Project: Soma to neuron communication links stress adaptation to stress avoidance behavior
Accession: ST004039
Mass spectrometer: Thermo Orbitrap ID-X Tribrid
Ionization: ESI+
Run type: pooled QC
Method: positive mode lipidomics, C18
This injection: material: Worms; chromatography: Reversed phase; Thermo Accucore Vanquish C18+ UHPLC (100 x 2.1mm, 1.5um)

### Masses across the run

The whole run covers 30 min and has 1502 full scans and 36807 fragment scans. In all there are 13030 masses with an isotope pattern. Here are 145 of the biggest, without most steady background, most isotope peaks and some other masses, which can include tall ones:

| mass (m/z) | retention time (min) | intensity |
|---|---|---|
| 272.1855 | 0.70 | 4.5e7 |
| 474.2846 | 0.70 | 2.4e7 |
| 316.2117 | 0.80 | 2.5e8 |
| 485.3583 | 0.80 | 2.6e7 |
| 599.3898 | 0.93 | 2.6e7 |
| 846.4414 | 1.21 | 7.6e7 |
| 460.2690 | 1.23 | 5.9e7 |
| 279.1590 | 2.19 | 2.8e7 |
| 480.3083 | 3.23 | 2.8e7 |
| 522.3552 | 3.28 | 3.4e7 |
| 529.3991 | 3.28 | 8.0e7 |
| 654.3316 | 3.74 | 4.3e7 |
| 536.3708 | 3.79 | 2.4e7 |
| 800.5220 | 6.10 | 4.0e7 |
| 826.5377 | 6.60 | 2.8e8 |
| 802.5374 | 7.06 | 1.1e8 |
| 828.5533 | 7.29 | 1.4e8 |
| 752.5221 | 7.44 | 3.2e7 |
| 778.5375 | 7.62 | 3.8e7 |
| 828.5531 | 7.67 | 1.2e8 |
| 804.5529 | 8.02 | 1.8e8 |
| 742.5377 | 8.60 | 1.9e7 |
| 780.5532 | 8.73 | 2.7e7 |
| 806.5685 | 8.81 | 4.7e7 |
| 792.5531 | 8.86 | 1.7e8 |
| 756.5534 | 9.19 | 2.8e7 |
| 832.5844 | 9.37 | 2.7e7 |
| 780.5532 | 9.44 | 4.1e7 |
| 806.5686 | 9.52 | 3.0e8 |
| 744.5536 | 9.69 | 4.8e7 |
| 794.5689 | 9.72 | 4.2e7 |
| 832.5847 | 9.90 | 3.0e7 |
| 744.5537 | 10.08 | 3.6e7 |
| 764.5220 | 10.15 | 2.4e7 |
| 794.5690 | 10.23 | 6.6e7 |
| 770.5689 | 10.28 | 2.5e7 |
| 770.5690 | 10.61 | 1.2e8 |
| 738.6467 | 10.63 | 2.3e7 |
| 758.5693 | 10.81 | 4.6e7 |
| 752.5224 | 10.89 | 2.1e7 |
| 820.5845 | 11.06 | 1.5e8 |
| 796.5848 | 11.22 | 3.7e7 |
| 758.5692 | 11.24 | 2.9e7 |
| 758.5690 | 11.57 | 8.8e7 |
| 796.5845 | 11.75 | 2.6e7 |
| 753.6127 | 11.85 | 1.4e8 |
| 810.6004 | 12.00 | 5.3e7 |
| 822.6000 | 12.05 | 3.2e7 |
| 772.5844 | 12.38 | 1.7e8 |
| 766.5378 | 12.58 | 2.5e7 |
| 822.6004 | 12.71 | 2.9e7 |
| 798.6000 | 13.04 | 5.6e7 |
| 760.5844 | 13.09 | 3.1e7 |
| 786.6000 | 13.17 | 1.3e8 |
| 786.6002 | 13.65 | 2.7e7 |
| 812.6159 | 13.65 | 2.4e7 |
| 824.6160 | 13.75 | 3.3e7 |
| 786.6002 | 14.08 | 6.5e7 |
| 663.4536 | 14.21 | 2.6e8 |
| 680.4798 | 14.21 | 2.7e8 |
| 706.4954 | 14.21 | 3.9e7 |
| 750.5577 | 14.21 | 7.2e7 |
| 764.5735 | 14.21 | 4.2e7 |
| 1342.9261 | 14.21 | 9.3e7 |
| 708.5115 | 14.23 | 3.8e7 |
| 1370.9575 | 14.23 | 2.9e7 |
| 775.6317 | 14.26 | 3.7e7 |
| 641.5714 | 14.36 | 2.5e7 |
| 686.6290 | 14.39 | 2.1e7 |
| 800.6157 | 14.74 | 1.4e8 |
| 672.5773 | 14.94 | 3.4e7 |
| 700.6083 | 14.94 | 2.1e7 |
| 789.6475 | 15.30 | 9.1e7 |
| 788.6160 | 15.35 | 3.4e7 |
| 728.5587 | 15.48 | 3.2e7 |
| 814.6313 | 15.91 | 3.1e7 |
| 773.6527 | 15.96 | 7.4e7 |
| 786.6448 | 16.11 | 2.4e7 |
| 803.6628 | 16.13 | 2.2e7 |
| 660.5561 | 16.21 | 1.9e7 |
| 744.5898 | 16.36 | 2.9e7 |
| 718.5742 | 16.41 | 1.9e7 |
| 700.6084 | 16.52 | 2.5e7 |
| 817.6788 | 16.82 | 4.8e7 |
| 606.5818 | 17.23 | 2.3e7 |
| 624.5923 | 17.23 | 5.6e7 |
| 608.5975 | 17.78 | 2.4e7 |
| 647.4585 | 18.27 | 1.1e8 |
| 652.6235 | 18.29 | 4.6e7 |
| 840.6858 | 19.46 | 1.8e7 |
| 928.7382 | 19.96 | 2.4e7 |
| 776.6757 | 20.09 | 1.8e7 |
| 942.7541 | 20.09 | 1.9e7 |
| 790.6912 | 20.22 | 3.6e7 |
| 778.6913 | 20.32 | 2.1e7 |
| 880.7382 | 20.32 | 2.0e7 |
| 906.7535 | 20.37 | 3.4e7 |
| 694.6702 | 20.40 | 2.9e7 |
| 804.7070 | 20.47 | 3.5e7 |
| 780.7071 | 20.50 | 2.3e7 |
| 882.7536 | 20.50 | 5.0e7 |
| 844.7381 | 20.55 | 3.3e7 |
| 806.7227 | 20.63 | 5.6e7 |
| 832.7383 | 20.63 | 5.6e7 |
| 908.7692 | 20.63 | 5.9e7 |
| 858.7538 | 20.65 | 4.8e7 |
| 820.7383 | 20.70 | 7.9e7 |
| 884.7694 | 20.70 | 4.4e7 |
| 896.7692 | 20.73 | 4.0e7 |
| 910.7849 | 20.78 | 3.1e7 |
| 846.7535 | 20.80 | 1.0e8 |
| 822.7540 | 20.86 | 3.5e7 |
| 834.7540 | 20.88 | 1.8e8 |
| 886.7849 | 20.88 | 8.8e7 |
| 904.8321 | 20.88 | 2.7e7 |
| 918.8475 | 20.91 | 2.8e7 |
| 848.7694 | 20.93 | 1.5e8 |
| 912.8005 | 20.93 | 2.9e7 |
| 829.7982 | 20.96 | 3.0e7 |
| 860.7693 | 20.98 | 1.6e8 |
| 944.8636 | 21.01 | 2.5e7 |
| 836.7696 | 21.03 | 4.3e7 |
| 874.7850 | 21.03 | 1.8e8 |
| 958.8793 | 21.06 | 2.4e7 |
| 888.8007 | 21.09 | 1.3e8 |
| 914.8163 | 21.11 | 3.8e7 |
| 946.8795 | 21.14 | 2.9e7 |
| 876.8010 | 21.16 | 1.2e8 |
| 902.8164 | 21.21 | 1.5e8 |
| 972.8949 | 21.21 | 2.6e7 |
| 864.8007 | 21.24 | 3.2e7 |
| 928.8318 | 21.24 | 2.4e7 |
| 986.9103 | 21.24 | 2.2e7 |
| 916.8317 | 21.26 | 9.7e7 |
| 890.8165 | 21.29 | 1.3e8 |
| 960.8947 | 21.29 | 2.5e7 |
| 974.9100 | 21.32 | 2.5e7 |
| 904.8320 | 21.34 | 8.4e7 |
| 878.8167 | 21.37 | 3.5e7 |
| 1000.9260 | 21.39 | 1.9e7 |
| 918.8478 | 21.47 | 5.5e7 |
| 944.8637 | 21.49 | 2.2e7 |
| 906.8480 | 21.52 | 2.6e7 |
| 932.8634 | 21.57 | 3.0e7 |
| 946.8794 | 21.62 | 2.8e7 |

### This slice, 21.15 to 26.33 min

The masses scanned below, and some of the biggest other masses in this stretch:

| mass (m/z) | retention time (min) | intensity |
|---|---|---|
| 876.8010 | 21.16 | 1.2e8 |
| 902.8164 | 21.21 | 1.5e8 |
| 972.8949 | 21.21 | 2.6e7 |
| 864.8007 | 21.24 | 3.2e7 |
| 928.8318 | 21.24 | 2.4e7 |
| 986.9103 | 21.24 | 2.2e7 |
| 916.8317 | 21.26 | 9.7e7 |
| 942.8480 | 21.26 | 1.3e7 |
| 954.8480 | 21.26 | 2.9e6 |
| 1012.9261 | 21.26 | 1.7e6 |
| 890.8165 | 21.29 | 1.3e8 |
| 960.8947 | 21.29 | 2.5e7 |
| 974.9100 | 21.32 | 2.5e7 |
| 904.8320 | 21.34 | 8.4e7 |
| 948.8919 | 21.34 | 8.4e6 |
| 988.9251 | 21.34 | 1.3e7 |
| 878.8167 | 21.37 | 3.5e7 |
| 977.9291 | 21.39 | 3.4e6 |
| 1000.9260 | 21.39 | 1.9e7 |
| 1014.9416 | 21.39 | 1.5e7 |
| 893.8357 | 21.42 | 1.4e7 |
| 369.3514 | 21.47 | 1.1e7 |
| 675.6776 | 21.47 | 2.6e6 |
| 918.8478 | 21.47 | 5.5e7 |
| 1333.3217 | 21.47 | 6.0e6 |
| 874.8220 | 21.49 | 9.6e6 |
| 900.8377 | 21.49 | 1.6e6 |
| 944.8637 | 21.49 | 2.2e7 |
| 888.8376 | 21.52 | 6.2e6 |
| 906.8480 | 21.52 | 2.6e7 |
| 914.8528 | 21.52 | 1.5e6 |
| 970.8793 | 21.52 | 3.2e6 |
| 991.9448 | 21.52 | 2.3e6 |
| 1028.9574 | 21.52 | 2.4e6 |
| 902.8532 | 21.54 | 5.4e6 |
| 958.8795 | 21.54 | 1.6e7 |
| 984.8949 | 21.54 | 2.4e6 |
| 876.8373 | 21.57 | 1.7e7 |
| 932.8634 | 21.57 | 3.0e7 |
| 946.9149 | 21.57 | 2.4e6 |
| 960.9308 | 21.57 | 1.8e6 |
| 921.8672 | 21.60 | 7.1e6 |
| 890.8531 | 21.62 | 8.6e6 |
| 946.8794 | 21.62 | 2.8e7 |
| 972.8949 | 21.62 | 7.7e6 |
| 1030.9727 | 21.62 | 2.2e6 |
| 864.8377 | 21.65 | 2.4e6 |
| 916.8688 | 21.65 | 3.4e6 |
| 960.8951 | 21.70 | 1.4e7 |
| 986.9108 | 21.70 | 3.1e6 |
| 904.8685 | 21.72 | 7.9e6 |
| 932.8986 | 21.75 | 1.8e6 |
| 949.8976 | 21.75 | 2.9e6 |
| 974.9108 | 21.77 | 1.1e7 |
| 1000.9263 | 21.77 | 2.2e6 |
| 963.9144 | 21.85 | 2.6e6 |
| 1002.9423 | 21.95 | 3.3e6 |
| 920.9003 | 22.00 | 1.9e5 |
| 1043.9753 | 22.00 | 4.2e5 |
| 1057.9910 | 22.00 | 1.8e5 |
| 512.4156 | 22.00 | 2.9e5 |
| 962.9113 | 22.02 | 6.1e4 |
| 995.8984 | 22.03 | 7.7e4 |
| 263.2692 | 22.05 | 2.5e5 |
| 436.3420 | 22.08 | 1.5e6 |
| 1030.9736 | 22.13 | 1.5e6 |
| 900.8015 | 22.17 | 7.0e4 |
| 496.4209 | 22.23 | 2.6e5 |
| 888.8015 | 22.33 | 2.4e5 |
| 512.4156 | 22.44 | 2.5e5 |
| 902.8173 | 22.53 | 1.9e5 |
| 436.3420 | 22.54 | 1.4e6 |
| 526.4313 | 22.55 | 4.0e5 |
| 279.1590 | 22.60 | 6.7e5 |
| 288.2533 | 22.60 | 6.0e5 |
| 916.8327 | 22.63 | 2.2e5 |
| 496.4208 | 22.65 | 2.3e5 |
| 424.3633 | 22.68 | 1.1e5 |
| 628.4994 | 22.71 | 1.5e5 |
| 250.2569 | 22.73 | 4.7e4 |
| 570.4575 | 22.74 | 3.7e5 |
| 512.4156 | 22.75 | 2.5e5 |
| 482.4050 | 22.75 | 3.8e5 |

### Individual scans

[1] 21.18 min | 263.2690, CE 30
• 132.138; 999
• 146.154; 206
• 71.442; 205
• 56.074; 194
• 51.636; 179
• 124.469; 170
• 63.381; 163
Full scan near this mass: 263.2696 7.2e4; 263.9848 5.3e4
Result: Tentative composition C14H35N2O2+. A better scan would help confirm this.
Peak assignments: 132.138: C7H18NO+ (C7H17NO lost); 146.154: C8H20NO+ (C6H15NO lost)

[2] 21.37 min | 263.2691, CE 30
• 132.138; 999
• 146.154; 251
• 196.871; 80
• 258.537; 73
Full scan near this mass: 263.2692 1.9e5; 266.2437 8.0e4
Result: Tentative composition C14H35N2O2+. A better scan would help confirm this.
Peak assignments: 132.138: C7H18NO+ (C7H17NO lost); 146.154: C8H20NO+ (C6H15NO lost)

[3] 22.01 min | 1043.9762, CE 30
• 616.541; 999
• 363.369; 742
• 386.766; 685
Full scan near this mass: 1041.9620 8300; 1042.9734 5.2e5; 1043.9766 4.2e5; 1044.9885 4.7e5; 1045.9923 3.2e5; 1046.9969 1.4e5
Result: Tentative composition C67H128NO6+. What was isolated is the M+1 isotope of that ion.

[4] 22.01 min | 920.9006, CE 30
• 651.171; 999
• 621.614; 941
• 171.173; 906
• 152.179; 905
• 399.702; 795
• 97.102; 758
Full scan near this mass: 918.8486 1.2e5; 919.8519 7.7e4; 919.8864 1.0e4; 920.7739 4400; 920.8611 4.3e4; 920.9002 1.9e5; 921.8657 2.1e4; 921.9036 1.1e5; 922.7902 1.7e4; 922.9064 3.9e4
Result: Tentative composition C59H118NO5+. Some main peaks are unassigned, so the spectrum may be mixed.

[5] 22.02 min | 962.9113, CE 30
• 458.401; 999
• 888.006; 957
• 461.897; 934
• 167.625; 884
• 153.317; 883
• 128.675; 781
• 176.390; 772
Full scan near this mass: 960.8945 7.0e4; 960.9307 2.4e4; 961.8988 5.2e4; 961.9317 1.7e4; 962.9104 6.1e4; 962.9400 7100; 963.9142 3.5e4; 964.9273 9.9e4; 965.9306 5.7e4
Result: Tentative composition C61H120NO6+. A better scan would help confirm this. Some main peaks are unassigned, so the spectrum may be mixed.

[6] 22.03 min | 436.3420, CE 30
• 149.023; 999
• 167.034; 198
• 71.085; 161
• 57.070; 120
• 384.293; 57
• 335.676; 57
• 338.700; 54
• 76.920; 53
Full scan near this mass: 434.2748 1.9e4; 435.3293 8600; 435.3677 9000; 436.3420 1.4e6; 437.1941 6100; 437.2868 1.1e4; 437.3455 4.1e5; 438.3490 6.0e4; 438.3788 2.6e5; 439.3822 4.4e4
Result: Likely formula C26H42O4 ([M+NH4]+, ion C26H46NO4+). Class: Benzene and substituted derivatives.
Chance of each structure for C26H42O4 [M+NH4]+: Dinonyl phthalate, CCCCCCCCCOC(=O)c1ccccc1C(=O)OCCCCCCCCC: 0.11; Octyl decyl phthalate, CCCCCCCCCCOC(=O)c1ccccc1C(=O)OCCCCCCCC: 0.05; 1-O-heptyl 2-O-undecyl benzene-1,2-dicarboxylate, CCCCCCCCCCCOC(=O)c1ccccc1C(=O)OCCCCCCC: 0.04; bis(2-ethylheptyl) benzene-1,2-dicarboxylate, CCCCCC(CC)COC(=O)c1ccccc1C(=O)OCC(CC)CCCCC: 0.03; other: 0.77
Peak assignments: 57.070: C4H9+; 71.085: C5H11+; 149.023: C8H5O3+; 167.034: C8H7O4+

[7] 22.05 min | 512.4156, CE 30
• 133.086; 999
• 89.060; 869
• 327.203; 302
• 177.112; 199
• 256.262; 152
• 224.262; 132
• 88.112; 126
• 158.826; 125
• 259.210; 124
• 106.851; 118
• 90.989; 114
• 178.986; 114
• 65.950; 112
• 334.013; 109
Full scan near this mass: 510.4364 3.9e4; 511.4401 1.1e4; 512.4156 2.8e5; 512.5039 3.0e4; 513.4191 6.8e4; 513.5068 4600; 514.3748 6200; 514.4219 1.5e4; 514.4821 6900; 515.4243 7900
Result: Tentative composition C26H58NO8+. This spectrum alone may not be enough to confirm it.
Chance of each structure for C26H54O8 [M+NH4]+: Dodecylheptaglycol, CCCCCCCCCCCCOCCOCCOCCOCCOCCOCCOCCO: 0.44; other: 0.56
Peak assignments: 89.060: C4H9O2+; 133.086: C6H13O3+; 177.112: C8H17O4+

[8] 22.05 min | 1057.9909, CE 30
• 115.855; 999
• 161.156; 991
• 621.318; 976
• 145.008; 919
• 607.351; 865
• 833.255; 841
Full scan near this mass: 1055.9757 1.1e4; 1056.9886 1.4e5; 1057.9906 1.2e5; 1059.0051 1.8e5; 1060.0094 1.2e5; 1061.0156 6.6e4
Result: Tentative composition C68H130NO6+. What was isolated is the M+1 isotope of that ion.

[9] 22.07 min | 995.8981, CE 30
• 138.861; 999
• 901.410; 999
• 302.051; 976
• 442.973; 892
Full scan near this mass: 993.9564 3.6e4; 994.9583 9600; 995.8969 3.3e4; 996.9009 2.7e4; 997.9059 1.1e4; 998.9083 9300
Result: The ion is C63H120NaO6+. Another ion of the same compound would help confirm this.

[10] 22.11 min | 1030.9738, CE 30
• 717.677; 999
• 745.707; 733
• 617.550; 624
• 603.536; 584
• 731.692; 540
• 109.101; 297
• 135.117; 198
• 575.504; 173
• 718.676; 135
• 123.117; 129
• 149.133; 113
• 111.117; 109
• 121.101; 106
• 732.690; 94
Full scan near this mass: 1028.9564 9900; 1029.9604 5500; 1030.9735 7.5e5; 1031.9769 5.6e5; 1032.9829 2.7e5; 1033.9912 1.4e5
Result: The ion is C66H128NO6+. Class: Glycerolipids.
Peak assignments: 109.101: C8H13+; 111.117: C8H15+; 121.101: C9H13+; 123.117: C9H15+; 135.117: C10H15+; 149.133: C11H17+; 575.504: C37H67O4+; 617.550: C40H73O4+; 731.692: C48H91O4+; 745.707: C49H93O4+

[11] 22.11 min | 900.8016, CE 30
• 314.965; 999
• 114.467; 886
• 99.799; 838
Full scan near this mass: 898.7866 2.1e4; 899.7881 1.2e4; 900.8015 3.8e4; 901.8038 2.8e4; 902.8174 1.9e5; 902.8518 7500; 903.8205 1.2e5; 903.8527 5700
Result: Tentative composition C57H106NO6+. A better scan would help confirm this. Some main peaks are unassigned, so the spectrum may be mixed.

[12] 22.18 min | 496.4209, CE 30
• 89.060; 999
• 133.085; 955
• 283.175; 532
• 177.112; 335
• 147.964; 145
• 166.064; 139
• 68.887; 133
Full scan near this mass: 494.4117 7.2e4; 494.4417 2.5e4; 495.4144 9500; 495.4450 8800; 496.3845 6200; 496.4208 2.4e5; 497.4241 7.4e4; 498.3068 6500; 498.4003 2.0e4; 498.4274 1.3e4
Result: Likely formula C26H54O7 ([M+NH4]+, ion C26H58NO7+). Class: Organooxygen compounds.
Peak assignments: 283.175: C12H27O7+

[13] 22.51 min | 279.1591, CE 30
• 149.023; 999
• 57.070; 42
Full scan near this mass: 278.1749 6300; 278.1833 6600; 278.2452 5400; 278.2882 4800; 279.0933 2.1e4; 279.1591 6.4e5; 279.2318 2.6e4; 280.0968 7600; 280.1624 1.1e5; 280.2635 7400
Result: The ion is C16H23O4+. Class: Benzene and substituted derivatives.
Peak assignments: 57.070: C4H9+; 149.023: C8H5O3+ (C8H18O lost)

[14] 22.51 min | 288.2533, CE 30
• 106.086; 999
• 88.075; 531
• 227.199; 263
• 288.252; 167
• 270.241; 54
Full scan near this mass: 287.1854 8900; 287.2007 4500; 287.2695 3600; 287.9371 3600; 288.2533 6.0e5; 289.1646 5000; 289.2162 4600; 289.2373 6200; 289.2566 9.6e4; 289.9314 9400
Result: Lauryl diethanolamide, CCCCCCCCCCCC(=O)N(CCO)CCO or a close isomer (C16H33NO3, [M+H]+). Class: Fatty Acyls.
Chance of each structure for C16H33NO3 [M+H]+: Lauryl diethanolamide, CCCCCCCCCCCC(=O)N(CCO)CCO: 0.16; other: 0.84
Peak assignments: 88.075: C4H10NO+; 106.086: C4H12NO2+ (C12H22O lost); 227.199: C14H27O2+ (C2H7NO lost); 288.252: C16H34NO3+ precursor

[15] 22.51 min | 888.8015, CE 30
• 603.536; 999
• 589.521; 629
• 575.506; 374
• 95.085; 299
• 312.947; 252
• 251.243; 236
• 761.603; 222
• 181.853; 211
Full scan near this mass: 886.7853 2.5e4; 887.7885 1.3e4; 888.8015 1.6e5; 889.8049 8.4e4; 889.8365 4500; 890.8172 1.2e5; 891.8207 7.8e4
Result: Lipid: TG 53:3 (C56H102O6, [M+NH4]+).
Peak assignments: 95.085: C7H11+

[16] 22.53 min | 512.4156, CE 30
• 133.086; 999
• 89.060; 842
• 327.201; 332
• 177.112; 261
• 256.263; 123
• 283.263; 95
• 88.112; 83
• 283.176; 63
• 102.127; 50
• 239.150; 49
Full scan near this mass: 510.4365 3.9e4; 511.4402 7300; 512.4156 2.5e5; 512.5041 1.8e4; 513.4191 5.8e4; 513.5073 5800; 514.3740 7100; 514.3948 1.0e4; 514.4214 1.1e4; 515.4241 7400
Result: Likely formula C26H54O8 ([M+NH4]+, ion C26H58NO8+). Class: Organooxygen compounds.
Peak assignments: 89.060: C4H9O2+; 133.086: C6H13O3+; 177.112: C8H17O4+; 256.263: C16H34NO+; 327.201: C14H31O8+ (C12H27N lost)

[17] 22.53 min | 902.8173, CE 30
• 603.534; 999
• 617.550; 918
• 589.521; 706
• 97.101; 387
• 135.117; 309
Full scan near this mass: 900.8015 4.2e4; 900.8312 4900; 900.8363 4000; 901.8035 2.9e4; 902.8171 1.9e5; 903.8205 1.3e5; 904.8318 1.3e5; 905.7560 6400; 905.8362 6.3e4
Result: triacylglycerol; TG 54:3; C57H104O6; [M+NH4]+.
Peak assignments: 97.101: C7H13+; 135.117: C10H15+; 603.534: C39H71O4+; 617.550: C40H73O4+

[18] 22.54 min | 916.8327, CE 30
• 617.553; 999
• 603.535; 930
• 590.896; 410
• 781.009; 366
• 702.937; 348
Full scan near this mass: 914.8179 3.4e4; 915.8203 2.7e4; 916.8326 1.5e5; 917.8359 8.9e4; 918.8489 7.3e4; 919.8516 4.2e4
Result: Lipid: TG 55:3 (C58H106O6, [M+NH4]+).
Peak assignments: 603.535: C39H71O4+

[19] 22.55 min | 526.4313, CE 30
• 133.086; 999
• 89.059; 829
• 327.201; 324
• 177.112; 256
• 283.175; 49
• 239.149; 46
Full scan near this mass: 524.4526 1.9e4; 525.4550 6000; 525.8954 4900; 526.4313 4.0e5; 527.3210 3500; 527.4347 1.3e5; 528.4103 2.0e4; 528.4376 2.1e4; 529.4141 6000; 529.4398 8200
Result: Likely formula C27H56O8 ([M+NH4]+, ion C27H60NO8+). Class: Organooxygen compounds.
Chance of each structure for C27H56O8 [M+NH4]+: CCCCCCCCCCCCCOCCOCCOCCOCCOCCOCCOCCO: 0.19; CCCCCCCCCCCC(C)OCCOCCOCCOCCOCCOCCOCCO (in silico): 0.10; other: 0.71
Peak assignments: 239.149: C10H23O6+; 283.175: C12H27O7+; 327.201: C14H31O8+ (C13H29N lost)

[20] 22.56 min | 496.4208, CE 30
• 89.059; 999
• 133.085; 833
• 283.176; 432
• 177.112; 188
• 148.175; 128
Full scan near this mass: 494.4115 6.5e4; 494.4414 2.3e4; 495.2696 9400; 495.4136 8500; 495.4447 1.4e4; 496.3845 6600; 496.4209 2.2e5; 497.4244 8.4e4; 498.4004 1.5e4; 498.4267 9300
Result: Likely formula C26H54O7 ([M+NH4]+, ion C26H58NO7+). Class: Organooxygen compounds.
Peak assignments: 283.176: C12H27O7+

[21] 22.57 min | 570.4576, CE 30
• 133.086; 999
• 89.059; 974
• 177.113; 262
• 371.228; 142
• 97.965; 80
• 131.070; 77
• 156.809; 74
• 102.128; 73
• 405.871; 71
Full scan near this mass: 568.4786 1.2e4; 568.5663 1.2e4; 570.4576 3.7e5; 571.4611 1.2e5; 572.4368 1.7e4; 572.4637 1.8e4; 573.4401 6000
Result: Likely formula C29H60O9 ([M+NH4]+, ion C29H64NO9+). Class: Organooxygen compounds.
Chance of each structure for C29H60O9 [M+NH4]+: CCCCCCCCCCCC(C)OCCOCCOCCOCCOCCOCCOCCOCCO: 0.26; CCCCCCCCCCCCCOCCOCCOCCOCCOCCOCCOCCOCCO: 0.14; CCCCCCCCCCC(CC)OCCOCCOCCOCCOCCOCCOCCOCCO (in silico): 0.04; CCCCCCC(CCCCCC)OCCOCCOCCOCCOCCOCCOCCOCCO (in silico): 0.03; other: 0.53
Peak assignments: 89.059: C4H9O2+; 131.070: C6H11O3+; 133.086: C6H13O3+; 177.113: C8H17O4+; 371.228: C16H35O9+ (C13H29N lost)

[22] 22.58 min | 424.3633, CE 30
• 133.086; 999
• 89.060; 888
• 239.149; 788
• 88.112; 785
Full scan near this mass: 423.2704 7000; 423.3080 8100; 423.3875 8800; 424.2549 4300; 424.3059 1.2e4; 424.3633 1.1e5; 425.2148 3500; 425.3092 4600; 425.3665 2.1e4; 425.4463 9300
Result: The ion is C22H50NO6+. Class: Organooxygen compounds.
Peak assignments: 239.149: C10H23O6+ (C12H27N lost)

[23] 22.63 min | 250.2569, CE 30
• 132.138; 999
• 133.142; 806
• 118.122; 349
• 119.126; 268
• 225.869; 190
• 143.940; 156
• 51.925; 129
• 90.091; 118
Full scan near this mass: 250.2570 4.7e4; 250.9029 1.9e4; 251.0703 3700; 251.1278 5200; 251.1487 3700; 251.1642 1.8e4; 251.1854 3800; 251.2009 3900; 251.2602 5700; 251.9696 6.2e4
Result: No annotation.

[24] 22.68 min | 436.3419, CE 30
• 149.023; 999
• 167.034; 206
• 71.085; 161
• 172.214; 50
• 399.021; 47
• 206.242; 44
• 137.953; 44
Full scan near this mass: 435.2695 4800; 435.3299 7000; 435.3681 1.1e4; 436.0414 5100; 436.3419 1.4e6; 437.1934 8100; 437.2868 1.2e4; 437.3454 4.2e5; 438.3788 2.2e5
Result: Likely formula C26H42O4 ([M+NH4]+, ion C26H46NO4+). Class: Benzene and substituted derivatives.
Chance of each structure for C26H42O4 [M+NH4]+: Dinonyl phthalate, CCCCCCCCCOC(=O)c1ccccc1C(=O)OCCCCCCCCC: 0.11; Octyl decyl phthalate, CCCCCCCCCCOC(=O)c1ccccc1C(=O)OCCCCCCCC: 0.05; 1-O-heptyl 2-O-undecyl benzene-1,2-dicarboxylate, CCCCCCCCCCCOC(=O)c1ccccc1C(=O)OCCCCCCC: 0.04; bis(2-ethylheptyl) benzene-1,2-dicarboxylate, CCCCCC(CC)COC(=O)c1ccccc1C(=O)OCC(CC)CCCCC: 0.03; other: 0.77
Peak assignments: 71.085: C5H11+; 149.023: C8H5O3+; 167.034: C8H7O4+

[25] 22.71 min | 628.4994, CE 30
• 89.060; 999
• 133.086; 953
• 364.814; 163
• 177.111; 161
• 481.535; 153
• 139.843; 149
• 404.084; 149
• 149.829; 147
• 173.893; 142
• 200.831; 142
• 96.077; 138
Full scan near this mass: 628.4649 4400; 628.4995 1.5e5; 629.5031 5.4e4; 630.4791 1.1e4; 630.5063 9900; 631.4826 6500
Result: Tentative composition C32H70NO10+. A better scan would help confirm this.
Chance of each structure for C32H66O10 [M+NH4]+: CCCCCCCCCCCCCCOCCOCCOCCOCCOCCOCCOCCOCCOCCO: 0.18; CCCCCCCCOCCOCCOCCOCCOCCOCCOCCOCCOCCOCCCCCC: 0.04; CCCCCCCOCCOCCOCCOCCOCCOCCOCCOCCOCCOCCCCCCC: 0.03; other: 0.75
Peak assignments: 89.060: C4H9O2+; 133.086: C6H13O3+; 177.111: C8H17O4+

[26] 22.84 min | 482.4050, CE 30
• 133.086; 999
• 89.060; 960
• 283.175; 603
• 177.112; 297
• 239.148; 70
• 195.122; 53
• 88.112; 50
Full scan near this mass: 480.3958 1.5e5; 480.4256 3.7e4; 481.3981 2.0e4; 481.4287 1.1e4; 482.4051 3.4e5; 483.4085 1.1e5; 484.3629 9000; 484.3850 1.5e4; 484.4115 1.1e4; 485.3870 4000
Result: Likely formula C25H52O7 ([M+NH4]+, ion C25H56NO7+). Class: Organooxygen compounds.
Chance of each structure for C25H52O7 [M+NH4]+: CCCCCCCCCCCCCOCCOCCOCCOCCOCCOCCO: 0.28; CCCCCCCCCCCC(C)OCCOCCOCCOCCOCCOCCO (in silico): 0.06; other: 0.66
Peak assignments: 195.122: C8H19O5+; 239.148: C10H23O6+; 283.175: C12H27O7+ (C13H29N lost)

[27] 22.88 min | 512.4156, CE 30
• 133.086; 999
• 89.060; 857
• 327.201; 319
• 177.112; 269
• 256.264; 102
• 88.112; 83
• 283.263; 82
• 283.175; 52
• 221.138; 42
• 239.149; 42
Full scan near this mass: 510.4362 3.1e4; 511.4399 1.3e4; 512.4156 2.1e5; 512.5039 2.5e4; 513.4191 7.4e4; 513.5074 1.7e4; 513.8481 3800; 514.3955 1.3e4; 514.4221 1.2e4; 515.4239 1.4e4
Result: Likely formula C26H54O8 ([M+NH4]+, ion C26H58NO8+). Class: Organooxygen compounds.
Peak assignments: 89.060: C4H9O2+; 133.086: C6H13O3+; 177.112: C8H17O4+; 221.138: C10H21O5+; 239.149: C10H23O6+; 256.264: C16H34NO+; 283.175: C12H27O7+; 327.201: C14H31O8+ (C12H27N lost)

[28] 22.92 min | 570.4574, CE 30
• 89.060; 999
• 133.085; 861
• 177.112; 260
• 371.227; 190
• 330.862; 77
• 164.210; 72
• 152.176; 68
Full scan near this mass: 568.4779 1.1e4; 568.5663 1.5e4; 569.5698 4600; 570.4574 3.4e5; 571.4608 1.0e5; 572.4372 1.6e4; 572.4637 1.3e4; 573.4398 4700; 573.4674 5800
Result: Likely formula C29H60O9 ([M+NH4]+, ion C29H64NO9+). Class: Organooxygen compounds.
Chance of each structure for C29H60O9 [M+NH4]+: CCCCCCCCCCCC(C)OCCOCCOCCOCCOCCOCCOCCOCCO: 0.26; CCCCCCCCCCCCCOCCOCCOCCOCCOCCOCCOCCOCCO: 0.14; CCCCCCCCCCC(CC)OCCOCCOCCOCCOCCOCCOCCOCCO (in silico): 0.04; CCCCCCC(CCCCCC)OCCOCCOCCOCCOCCOCCOCCOCCO (in silico): 0.03; other: 0.53
Peak assignments: 89.060: C4H9O2+; 133.085: C6H13O3+; 177.112: C8H17O4+; 371.227: C16H35O9+ (C13H29N lost)

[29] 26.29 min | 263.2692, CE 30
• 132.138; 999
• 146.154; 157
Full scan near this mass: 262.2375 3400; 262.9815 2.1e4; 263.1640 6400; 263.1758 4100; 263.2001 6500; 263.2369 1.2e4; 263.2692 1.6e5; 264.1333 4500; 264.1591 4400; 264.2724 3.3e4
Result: Tentative composition C14H35N2O2+. A better scan would help confirm this.
Peak assignments: 132.138: C7H18NO+ (C7H17NO lost); 146.154: C8H20NO+ (C6H15NO lost)

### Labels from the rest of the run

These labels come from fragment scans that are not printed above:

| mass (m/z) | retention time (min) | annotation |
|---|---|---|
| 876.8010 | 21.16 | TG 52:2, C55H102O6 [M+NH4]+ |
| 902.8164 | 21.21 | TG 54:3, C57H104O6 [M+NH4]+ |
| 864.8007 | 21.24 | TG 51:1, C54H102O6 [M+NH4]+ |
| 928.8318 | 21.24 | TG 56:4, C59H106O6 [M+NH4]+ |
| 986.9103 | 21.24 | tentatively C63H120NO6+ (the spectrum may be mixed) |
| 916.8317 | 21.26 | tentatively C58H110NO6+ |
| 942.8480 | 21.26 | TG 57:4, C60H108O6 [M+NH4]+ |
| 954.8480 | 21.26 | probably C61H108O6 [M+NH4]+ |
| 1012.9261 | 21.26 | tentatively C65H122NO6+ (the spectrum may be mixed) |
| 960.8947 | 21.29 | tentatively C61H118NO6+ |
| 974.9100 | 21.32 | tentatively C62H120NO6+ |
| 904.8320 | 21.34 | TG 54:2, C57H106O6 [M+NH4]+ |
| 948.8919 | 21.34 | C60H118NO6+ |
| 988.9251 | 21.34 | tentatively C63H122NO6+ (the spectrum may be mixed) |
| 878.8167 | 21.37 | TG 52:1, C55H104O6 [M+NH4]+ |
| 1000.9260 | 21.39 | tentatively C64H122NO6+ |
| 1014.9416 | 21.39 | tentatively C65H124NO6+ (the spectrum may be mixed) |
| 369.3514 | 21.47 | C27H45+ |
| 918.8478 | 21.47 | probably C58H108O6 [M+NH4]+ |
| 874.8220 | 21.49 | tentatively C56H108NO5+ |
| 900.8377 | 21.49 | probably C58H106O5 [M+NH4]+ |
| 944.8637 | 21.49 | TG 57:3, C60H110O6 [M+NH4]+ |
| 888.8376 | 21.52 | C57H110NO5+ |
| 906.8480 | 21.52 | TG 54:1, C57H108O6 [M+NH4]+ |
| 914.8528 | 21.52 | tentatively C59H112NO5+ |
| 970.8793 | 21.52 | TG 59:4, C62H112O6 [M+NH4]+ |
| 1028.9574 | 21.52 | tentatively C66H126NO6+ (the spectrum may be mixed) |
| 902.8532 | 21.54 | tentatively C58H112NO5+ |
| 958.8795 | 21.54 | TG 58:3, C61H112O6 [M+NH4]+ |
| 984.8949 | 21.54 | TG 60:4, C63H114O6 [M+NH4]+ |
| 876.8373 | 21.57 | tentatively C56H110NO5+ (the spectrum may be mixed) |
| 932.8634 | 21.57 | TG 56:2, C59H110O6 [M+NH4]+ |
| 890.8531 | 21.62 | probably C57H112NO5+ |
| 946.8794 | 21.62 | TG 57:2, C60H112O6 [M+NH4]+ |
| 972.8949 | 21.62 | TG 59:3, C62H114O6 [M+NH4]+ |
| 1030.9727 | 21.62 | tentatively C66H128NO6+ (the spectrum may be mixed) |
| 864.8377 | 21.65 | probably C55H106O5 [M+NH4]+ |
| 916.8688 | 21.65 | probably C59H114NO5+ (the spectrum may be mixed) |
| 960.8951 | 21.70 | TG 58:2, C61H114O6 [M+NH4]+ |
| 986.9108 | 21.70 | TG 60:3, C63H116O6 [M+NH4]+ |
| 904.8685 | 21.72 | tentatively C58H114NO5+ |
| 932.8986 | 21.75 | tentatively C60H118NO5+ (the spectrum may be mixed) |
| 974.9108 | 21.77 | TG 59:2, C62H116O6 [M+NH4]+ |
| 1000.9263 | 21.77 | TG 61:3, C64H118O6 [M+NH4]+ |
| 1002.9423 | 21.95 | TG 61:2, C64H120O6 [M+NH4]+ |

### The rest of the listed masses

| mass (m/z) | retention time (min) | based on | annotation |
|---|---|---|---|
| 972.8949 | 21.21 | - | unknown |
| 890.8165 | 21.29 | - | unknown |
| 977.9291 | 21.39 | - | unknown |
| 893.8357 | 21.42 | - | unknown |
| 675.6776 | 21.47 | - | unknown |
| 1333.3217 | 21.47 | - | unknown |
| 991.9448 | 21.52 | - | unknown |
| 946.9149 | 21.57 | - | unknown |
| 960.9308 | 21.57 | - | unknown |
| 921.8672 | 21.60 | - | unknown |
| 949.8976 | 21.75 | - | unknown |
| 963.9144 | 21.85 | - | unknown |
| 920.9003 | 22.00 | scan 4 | tentatively C59H118NO5+ (the spectrum may be mixed) |
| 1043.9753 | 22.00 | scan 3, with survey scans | probably an isotope peak of 1042.9735 |
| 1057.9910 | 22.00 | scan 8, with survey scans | probably an isotope peak of 1056.9889 |
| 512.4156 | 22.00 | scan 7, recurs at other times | tentatively C26H58NO8+ (perhaps background, or a peak's tail) |
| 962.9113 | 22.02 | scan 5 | tentatively C61H120NO6+ (the spectrum may be mixed) |
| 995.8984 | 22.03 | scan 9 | probably C63H120NaO6+ |
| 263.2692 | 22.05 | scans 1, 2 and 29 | tentatively C14H35N2O2+ |
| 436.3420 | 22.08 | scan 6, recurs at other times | probably C26H42O4 [M+NH4]+ (perhaps background, or a peak's tail) |
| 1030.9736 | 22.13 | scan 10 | C66H128NO6+ |
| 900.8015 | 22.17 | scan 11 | tentatively C57H106NO6+ (the spectrum may be mixed) |
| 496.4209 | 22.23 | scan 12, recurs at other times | probably C26H54O7 [M+NH4]+ (perhaps background, or a peak's tail) |
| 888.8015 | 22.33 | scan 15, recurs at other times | TG 53:3, C56H102O6 [M+NH4]+ (perhaps background, or a peak's tail) |
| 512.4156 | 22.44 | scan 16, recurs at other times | probably C26H54O8 [M+NH4]+ (perhaps background, or a peak's tail) |
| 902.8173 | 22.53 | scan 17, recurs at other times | TG 54:3, C57H104O6 [M+NH4]+ (perhaps background, or a peak's tail) |
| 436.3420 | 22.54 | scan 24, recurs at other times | probably C26H42O4 [M+NH4]+ (perhaps background, or a peak's tail) |
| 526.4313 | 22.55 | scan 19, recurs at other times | probably C27H56O8 [M+NH4]+ (perhaps background, or a peak's tail) |
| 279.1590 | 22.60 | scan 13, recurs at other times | C16H23O4+ (perhaps background, or a peak's tail) |
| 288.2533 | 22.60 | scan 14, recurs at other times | Lauryl diethanolamide or an isomer, C16H33NO3 [M+H]+, usually a lab contaminant (perhaps background, or a peak's tail) |
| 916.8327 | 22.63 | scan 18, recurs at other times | TG 55:3, C58H106O6 [M+NH4]+ (perhaps background, or a peak's tail) |
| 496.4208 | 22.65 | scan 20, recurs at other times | probably C26H54O7 [M+NH4]+ (perhaps background, or a peak's tail) |
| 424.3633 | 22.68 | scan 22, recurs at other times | C22H50NO6+ (perhaps background, or a peak's tail) |
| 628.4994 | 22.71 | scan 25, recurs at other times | tentatively C32H70NO10+ (perhaps background, or a peak's tail) |
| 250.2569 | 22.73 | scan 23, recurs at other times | unknown (perhaps background, or a peak's tail) |
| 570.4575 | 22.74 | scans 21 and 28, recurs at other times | probably C29H60O9 [M+NH4]+ (perhaps background, or a peak's tail) |
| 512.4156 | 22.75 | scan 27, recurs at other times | probably C26H54O8 [M+NH4]+ (perhaps background, or a peak's tail) |
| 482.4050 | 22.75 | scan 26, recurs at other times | probably C25H52O7 [M+NH4]+ (perhaps background, or a peak's tail) |